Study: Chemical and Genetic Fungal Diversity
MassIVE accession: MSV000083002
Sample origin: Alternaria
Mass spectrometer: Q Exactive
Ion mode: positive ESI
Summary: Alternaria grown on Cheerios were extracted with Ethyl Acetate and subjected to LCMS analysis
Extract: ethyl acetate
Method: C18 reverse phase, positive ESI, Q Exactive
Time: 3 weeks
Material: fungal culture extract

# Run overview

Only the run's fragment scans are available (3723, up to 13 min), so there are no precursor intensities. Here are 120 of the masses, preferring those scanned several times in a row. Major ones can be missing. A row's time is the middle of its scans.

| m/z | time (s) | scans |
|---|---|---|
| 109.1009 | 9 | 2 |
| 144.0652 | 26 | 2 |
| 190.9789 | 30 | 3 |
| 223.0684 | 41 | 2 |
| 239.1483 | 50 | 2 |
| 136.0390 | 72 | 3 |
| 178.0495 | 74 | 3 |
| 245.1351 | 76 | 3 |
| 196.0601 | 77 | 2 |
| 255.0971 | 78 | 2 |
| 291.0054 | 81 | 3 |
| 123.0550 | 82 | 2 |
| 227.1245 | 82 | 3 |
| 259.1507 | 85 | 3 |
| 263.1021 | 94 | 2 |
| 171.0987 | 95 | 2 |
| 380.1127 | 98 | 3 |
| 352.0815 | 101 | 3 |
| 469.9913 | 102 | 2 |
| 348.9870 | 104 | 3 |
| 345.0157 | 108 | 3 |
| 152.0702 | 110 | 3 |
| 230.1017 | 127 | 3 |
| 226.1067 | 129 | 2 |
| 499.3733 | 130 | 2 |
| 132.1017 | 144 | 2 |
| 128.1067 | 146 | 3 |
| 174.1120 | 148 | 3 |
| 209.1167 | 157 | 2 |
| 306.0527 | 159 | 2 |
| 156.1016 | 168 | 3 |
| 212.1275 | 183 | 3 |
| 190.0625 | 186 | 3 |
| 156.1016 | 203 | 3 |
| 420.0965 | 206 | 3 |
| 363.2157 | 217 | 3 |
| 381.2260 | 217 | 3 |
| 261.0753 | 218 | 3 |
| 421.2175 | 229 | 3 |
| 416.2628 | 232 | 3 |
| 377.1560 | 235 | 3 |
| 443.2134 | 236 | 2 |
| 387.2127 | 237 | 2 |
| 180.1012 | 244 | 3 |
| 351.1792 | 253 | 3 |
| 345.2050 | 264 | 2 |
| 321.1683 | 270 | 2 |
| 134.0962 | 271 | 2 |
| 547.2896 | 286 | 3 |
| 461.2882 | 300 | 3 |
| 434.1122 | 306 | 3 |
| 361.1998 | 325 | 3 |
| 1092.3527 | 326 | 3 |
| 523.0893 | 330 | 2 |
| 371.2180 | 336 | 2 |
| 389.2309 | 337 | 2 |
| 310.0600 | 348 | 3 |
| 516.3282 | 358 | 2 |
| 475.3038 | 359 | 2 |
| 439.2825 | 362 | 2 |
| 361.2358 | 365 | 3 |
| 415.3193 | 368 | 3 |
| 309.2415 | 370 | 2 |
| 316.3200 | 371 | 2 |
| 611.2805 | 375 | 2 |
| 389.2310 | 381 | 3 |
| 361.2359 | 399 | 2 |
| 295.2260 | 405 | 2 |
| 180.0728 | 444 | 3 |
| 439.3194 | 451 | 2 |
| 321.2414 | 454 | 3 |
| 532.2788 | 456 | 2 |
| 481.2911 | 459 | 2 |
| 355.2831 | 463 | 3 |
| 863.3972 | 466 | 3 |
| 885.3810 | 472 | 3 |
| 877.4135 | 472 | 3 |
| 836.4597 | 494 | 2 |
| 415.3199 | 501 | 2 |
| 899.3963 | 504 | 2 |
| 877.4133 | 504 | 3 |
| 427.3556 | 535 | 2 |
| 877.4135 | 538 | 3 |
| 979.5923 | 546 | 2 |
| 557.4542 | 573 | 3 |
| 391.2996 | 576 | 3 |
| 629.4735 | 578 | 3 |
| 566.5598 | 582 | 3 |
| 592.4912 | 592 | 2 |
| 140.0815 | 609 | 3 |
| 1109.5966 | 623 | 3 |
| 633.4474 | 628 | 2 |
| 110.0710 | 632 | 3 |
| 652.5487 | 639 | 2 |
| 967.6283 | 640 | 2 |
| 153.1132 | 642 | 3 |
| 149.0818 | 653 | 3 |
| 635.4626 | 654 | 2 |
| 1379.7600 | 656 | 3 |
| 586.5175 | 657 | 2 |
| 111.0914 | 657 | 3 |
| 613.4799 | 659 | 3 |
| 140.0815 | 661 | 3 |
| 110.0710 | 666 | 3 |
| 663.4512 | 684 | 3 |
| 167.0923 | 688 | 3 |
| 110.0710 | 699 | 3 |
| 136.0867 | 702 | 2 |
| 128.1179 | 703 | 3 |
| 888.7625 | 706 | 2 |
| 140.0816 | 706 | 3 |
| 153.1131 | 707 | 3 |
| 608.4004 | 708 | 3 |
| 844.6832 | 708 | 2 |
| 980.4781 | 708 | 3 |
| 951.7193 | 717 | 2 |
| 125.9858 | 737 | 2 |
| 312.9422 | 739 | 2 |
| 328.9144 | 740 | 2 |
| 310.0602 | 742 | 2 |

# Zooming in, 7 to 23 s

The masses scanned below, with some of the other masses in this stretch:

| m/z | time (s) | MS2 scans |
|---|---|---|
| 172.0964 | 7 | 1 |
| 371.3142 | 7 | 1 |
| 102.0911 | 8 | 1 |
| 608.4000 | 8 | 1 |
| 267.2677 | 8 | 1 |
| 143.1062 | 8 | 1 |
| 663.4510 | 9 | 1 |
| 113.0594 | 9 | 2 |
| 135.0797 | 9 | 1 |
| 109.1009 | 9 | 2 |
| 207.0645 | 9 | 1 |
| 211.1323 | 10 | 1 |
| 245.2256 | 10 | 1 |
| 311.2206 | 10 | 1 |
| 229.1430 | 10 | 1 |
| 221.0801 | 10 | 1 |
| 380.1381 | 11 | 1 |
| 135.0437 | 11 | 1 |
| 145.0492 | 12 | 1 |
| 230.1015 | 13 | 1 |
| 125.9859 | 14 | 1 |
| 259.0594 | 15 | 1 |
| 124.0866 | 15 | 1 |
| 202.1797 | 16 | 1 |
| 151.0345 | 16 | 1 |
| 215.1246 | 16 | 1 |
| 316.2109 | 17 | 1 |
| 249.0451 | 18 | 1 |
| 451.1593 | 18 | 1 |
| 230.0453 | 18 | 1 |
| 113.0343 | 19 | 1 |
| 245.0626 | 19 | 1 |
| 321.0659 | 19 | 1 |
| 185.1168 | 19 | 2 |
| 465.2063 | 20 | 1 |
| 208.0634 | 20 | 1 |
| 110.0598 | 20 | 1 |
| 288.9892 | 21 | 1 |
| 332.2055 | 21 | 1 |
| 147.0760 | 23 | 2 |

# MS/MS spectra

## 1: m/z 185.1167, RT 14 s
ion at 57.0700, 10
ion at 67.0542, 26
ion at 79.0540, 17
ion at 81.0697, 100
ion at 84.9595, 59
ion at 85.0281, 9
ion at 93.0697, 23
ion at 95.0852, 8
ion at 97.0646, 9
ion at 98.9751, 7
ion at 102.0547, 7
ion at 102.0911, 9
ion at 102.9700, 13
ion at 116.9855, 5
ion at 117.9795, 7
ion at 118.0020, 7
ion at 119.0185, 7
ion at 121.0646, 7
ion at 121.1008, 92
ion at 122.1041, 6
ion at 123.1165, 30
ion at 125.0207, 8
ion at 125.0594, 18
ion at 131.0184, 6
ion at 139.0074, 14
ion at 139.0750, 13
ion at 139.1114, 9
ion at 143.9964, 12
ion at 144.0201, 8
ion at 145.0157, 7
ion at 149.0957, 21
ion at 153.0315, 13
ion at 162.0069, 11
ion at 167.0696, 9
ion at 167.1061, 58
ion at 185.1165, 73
Likely formula C10H16O3 ([M+H]+, ion C10H17O3+).
Peaks: 57.0700 C4H9+ | 67.0542 C5H7+ | 79.0540 C6H7+ | 81.0697 C6H9+ | 85.0281 C4H5O2+ | 93.0697 C7H9+ (C3H8O3 lost) | 95.0852 C7H11+ (C3H6O3 lost) | 97.0646 C6H9O+ (C4H8O2 lost) | 121.0646 C8H9O+ | 121.1008 C9H13+ (CH2O2 + H2O lost) | 123.1165 C9H15+ (CH2O3 lost) | 125.0594 C7H9O2+ (C3H8O lost) | 139.0750 C8H11O2+ (C2H6O lost) | 139.1114 C9H15O+ (CH2O2 lost) | 149.0957 C10H13O+ (2 H2O lost) | 167.1061 C10H15O2+ (H2O lost) | 185.1165 precursor

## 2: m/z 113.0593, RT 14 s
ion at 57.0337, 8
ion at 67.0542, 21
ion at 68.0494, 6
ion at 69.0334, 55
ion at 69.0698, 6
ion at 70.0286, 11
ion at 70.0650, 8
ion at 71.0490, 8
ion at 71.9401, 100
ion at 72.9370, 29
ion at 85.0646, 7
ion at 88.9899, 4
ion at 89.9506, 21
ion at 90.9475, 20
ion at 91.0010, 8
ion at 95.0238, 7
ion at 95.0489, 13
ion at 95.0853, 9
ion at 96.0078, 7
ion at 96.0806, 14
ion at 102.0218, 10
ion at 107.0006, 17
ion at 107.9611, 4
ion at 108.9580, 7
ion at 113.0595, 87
Likely formula C6H8O2 ([M+H]+, ion C6H9O2+).

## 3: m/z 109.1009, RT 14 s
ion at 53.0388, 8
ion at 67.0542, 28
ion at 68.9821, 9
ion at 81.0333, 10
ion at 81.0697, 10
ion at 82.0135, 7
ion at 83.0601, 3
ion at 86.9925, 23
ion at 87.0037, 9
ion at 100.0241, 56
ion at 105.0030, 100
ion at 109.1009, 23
Composition C8H13+; not identified further. This scan alone may not settle the call. Some main peaks are unassigned, so the spectrum may be mixed.

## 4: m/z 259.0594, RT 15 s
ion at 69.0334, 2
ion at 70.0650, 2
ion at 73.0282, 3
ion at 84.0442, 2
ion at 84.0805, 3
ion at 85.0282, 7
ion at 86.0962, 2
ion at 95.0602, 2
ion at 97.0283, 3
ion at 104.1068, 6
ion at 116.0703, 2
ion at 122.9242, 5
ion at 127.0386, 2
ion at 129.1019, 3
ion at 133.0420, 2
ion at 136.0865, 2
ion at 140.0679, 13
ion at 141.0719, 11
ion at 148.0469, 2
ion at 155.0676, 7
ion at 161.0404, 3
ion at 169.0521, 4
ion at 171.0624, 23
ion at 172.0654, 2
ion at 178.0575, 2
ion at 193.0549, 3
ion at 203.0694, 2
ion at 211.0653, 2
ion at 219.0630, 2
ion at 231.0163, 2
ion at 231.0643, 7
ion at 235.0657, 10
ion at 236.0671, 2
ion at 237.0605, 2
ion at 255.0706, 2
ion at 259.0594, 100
Losses from the precursor: CO to 231.0643. By mass alone: 136.0865 C7H10N3+, 127.0386 C6H7O3+, 116.0703 C5H10NO2+, 104.1068 C5H14NO+, 97.0283 C5H5O2+, 95.0602 C5H7N2+, 85.0282 C4H5O2+, 84.0805 C5H10N+, 84.0442 C4H6NO+, 73.0282 C3H5O2+, 70.0650 C4H8N+, 69.0334 C4H5O+. Possible markers: 104.1068 (choline). Formula: undetermined. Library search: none.

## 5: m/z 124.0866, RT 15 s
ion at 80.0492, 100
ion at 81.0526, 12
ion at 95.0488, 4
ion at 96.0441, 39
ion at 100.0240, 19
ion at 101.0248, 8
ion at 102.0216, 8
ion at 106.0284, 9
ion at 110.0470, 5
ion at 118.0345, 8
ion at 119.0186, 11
Likely formula C6H9N3 ([M+H]+, ion C6H10N3+).
Peaks: 80.0492 C5H6N+ (CH4N2 lost)

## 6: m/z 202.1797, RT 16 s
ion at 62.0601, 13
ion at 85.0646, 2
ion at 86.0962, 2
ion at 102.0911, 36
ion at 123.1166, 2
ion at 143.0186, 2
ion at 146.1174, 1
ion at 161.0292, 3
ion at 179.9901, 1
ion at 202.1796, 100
Likely 4-Hydroxy-1-(2-hydroxyethyl)-2,2,6,6-tetramethylpiperidine, CC1(C)CC(O)CC(C)(C)N1CCO (C11H23NO2, [M+H]+). Likely class: Piperidines.
Peaks: 62.0601 C2H8NO+ | 85.0646 C5H9O+ | 86.0962 C5H12N+ | 102.0911 C5H12NO+ | 123.1166 C9H15+ | 202.1796 precursor
Candidates for C11H23NO2 [M+H]+, with the chance of each: 4-Hydroxy-1-(2-hydroxyethyl)-2,2,6,6-tetramethylpiperidine, CC1(C)CC(O)CC(C)(C)N1CCO 76% | 1-(2-hydroxyethyl)-2,2,5,6-tetramethylpiperidin-4-ol, CC1C(O)CC(C)(C)N(CCO)C1C 4% | 1-(2-hydroxyethyl)-2,2,5,5-tetramethylpiperidin-4-ol, CC1(C)CN(CCO)C(C)(C)CC1O 4% | other 16%

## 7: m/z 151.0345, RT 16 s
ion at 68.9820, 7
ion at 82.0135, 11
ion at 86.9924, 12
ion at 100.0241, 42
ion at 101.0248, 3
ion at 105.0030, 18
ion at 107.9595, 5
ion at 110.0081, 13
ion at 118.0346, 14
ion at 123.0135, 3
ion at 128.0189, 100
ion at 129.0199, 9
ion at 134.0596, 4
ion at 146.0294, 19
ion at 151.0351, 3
Likely magnesium adduct ion: MgC5H7N2O2+.

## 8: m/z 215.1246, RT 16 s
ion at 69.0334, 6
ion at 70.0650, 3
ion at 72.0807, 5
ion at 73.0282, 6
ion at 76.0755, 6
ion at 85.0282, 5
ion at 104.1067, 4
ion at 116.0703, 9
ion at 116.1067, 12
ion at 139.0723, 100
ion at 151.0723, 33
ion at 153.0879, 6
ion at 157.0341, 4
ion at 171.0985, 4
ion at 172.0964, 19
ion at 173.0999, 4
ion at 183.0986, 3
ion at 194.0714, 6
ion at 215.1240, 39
Tentatively 2-N,4-N-bis(methoxymethyl)-1,3,5-triazine-2,4,6-triamine, COCNc1nc(N)nc(NCOC)n1 (C7H14N6O2, [M+H]+). Likely class: Triazines.
Peaks: 72.0807 C4H10N+ | 73.0282 C3H5O2+ | 76.0755 C3H10NO+ | 215.1240 precursor
Candidates for C7H14N6O2 [M+H]+, with the chance of each: 2-N,4-N-bis(methoxymethyl)-1,3,5-triazine-2,4,6-triamine, COCNc1nc(N)nc(NCOC)n1 64% | 2-N,2-N-bis(methoxymethyl)-1,3,5-triazine-2,4,6-triamine, COCN(COC)c1nc(N)nc(N)n1 10% | other 26%

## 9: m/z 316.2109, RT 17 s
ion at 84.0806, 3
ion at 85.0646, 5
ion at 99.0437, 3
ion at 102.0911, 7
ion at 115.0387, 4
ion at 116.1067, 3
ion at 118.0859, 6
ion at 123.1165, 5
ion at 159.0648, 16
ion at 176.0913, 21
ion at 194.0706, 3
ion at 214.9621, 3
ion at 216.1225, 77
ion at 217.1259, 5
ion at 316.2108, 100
Tentatively COC(=O)CCC(=O)OCCN1C(C)(C)CC(O)CC1(C)C (C16H29NO5, [M+H]+).
Peaks: 84.0806 C5H10N+ | 85.0646 C5H9O+ | 102.0911 C5H12NO+ | 115.0387 C5H7O3+ | 118.0859 C5H12NO2+ | 123.1165 C9H15+ | 159.0648 C7H11O4+ | 176.0913 C7H14NO4+ | 216.1225 C10H18NO4+ | 316.2108 precursor
Candidates for C16H29NO5 [M+H]+, with the chance of each: COC(=O)CCC(=O)OCCN1C(C)(C)CC(O)CC1(C)C 64% | C=C(CC(=O)OC)OOCCN1C(C)(C)CC(O)CC1(C)C 6% | COC(=O)CCC(=O)OCCN1C(C)(C)CCC(O)C1(C)C 3% | other 27%

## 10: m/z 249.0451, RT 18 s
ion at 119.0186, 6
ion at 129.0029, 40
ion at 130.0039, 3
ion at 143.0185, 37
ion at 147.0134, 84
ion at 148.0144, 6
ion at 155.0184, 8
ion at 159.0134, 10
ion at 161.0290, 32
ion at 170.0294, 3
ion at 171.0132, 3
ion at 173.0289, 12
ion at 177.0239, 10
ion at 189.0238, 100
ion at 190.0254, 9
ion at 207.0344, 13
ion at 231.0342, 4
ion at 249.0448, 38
Losses from the precursor: C2H2O to 207.0344, C2H4O2 to 189.0238. Formula: undetermined. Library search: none.

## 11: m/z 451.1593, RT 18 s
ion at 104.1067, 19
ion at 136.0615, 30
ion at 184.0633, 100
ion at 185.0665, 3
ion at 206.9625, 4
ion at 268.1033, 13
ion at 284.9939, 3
By mass alone: 136.0615 C5H6N5+, 104.1067 C5H14NO+. Possible markers: 136.0615 (protonated adenine), 104.1067 (choline). Formula: undetermined. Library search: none.

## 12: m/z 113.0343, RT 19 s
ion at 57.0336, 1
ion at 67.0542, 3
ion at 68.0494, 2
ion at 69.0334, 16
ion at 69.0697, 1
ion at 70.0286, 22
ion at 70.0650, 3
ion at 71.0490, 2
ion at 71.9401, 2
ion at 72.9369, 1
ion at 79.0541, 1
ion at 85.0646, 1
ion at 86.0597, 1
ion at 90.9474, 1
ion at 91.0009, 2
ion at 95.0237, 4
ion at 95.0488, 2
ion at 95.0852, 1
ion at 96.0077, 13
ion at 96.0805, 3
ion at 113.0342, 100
Likely formula C4H4N2O2 ([M+H]+, ion C4H5N2O2+). This scan alone may not settle the call.
Peaks: 70.0286 C3H4NO+ (HNCO lost) | 95.0237 C4H3N2O+ (H2O lost) | 96.0077 C4H2NO2+ (NH3 lost) | 113.0342 precursor
Candidates for C4H4N2O2 [M+H]+, with the chance of each: Uracil, O=c1cc[nH]c(=O)[nH]1 24% | 4-iminooxazin-3-one, N=c1cco[nH]c1=O 5% | other 71%

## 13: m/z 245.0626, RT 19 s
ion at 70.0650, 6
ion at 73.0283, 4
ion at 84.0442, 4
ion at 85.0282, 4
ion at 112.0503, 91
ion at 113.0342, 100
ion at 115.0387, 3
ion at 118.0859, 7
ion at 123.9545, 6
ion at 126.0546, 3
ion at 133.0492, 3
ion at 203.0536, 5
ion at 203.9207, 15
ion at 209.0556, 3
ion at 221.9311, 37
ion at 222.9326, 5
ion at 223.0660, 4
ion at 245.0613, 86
Tentative composition C8H14NaO7+. This ion alone may not settle the call.

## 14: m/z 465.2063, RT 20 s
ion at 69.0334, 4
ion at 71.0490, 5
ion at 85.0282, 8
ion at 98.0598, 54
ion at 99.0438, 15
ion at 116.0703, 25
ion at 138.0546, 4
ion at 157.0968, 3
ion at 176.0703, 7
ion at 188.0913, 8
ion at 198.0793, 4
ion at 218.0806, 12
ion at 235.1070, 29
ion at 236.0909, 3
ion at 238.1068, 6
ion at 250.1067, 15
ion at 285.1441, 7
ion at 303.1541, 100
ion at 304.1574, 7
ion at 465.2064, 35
Tentatively COC1=C(NC(CCC(N)=O)COC2OC(CO)C(O)C(O)C2O)CC(O)(CO)CC1=O or a related isomer (C19H32N2O11, [M+H]+).
Peaks: 69.0334 C4H5O+ | 71.0490 C4H7O+ | 85.0282 C4H5O2+ | 98.0598 C5H8NO+ | 99.0438 C5H7O2+ | 116.0703 C5H10NO2+ | 176.0703 C10H10NO2+ | 188.0913 C8H14NO4+ | 218.0806 C12H12NO3+ | 235.1070 C12H15N2O3+ | 238.1068 C12H16NO4+ | 250.1067 C13H16NO4+ | 285.1441 C13H21N2O5+ | 303.1541 C13H23N2O6+ | 465.2064 precursor
Candidates for C19H32N2O11 [M+H]+, with the chance of each: COC1=C(NC(CCC(N)=O)COC2OC(CO)C(O)C(O)C2O)CC(O)(CO)CC1=O 26% | COC1=C(NC(CCC(N)=O)COC2C(CO)OC(O)C(O)C2O)CC(O)(CO)CC1=O 13% | other 61%

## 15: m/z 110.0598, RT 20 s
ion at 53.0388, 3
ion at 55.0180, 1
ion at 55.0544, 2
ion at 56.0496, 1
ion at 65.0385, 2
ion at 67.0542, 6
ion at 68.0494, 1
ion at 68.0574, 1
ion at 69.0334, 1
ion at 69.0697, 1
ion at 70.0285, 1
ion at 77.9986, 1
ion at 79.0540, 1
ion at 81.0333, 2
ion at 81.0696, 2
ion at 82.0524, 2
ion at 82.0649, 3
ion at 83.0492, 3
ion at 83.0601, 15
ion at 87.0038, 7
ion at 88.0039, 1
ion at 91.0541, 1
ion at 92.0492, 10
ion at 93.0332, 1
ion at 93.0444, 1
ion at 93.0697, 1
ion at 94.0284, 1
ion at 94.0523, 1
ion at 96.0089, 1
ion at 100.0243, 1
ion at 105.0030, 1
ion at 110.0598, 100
Composition C6H8NO+; not identified further.
Peaks: 53.0388 C4H5+ (C2H3NO lost) | 55.0180 C3H3O+ (C3H5N lost) | 55.0544 C4H7+ (C2HNO lost) | 56.0496 C3H6N+ (C3H2O lost) | 65.0385 C5H5+ (CH3NO lost) | 67.0542 C5H7+ (HNCO lost) | 68.0494 C4H6N+ (C2H2O lost) | 69.0334 C4H5O+ (C2H3N lost) | 81.0333 C5H5O+ (CH3N lost) | 82.0649 C5H8N+ (CO lost) | 83.0492 C5H7O+ (HCN lost) | 92.0492 C6H6N+ (H2O lost) | 94.0284 C5H4NO+ (CH4 lost) | 110.0598 precursor

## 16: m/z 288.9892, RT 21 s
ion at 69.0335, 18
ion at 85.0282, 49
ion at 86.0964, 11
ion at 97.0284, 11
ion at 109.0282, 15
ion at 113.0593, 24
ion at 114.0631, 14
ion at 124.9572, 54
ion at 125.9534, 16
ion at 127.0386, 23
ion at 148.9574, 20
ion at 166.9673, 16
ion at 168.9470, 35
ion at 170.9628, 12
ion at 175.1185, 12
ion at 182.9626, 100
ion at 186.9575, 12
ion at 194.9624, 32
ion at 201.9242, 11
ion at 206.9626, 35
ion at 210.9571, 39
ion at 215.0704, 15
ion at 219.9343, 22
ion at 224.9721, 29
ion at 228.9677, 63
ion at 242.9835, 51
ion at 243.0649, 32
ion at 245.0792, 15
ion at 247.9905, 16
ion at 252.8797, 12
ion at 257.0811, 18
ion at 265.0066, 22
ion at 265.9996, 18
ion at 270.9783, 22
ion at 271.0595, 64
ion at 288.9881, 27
Losses from the precursor: H2O to 270.9783, CH2O2 to 242.9835, C2H4O2 to 228.9677. By mass alone: 86.0964 C5H12N+, 85.0282 C4H5O2+, 69.0335 C4H5O+. Formula: undetermined. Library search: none.

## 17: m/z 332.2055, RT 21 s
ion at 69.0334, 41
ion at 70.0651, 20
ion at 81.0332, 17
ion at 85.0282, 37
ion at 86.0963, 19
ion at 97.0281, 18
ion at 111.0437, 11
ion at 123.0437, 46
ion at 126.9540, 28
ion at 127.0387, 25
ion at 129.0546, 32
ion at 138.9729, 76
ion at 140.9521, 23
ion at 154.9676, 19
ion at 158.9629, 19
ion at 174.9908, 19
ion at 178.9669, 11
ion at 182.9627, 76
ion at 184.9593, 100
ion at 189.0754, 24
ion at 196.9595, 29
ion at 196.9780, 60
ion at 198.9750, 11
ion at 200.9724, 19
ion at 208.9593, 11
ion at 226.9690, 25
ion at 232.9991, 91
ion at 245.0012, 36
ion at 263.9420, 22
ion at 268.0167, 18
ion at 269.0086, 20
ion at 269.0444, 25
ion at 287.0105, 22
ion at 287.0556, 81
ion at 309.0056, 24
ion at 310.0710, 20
Tentative composition C16H30NO6+. This scan alone may not settle the call. Some main peaks are unassigned, so the spectrum may be mixed.

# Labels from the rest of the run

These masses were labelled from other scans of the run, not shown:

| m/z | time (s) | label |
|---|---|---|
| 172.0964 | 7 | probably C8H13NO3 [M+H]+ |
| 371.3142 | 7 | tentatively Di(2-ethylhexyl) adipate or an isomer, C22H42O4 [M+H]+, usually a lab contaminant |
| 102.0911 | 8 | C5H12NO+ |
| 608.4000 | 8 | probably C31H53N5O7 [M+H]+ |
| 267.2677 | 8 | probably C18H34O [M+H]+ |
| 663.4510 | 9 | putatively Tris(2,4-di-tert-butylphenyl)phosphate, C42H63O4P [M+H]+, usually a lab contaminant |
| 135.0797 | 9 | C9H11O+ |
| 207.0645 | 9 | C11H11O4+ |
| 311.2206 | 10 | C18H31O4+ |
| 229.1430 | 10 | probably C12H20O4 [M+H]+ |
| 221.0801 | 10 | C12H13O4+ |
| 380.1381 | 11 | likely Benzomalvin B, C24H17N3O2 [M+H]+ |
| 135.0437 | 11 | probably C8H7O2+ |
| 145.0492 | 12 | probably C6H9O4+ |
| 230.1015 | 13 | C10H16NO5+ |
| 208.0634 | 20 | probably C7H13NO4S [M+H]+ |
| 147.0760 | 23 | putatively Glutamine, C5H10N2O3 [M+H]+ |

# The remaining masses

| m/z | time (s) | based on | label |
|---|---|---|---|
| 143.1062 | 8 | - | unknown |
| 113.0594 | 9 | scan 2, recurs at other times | probably C6H8O2 [M+H]+ (perhaps background, or a peak's tail) |
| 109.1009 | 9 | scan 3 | probably C8H13+ (the spectrum may be mixed) |
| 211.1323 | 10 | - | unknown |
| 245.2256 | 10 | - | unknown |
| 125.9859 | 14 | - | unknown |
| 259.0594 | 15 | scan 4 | unknown |
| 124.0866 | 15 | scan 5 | probably C6H9N3 [M+H]+ |
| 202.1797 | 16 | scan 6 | likely 4-Hydroxy-1-(2-hydroxyethyl)-2,2,6,6-tetramethylpiperidine, C11H23NO2 [M+H]+, usually a lab contaminant |
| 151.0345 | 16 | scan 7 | probably a magnesium adduct ion |
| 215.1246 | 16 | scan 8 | tentatively 2-N,4-N-bis(methoxymethyl)-1,3,5-triazine-2,4,6-triamine, C7H14N6O2 [M+H]+, usually a lab contaminant |
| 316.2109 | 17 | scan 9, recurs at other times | tentatively COC(=O)CCC(=O)OCCN1C(C)(C)CC(O)CC1(C)C, C16H29NO5 [M+H]+, usually a lab contaminant (perhaps background, or a peak's tail) |
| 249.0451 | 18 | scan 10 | unknown |
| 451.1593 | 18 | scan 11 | unknown |
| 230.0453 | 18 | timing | probably [M+Na]+ of the molecule that gives 208.0634 (C7H13NO4S) |
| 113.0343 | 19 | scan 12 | probably C4H4N2O2 [M+H]+ |
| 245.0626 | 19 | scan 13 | tentatively C8H14NaO7+ |
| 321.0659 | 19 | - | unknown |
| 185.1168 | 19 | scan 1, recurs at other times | probably C10H16O3 [M+H]+ (perhaps background, or a peak's tail) |
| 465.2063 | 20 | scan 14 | tentatively COC1=C(NC(CCC(N)=O)COC2OC(CO)C(O)C(O)C2O)CC(O)(CO)CC1=O or an isomer, C19H32N2O11 [M+H]+ |
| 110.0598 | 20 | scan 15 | C6H8NO+ |
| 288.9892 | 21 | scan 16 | unknown |
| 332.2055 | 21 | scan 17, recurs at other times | tentatively C16H30NO6+ (the spectrum may be mixed) (perhaps background, or a peak's tail) |

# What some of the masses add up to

- At 20 s, 2 masses probably come from one molecule, C7H13NO4S: 208.0634 [M+H]+ and 230.0453 [M+Na]+.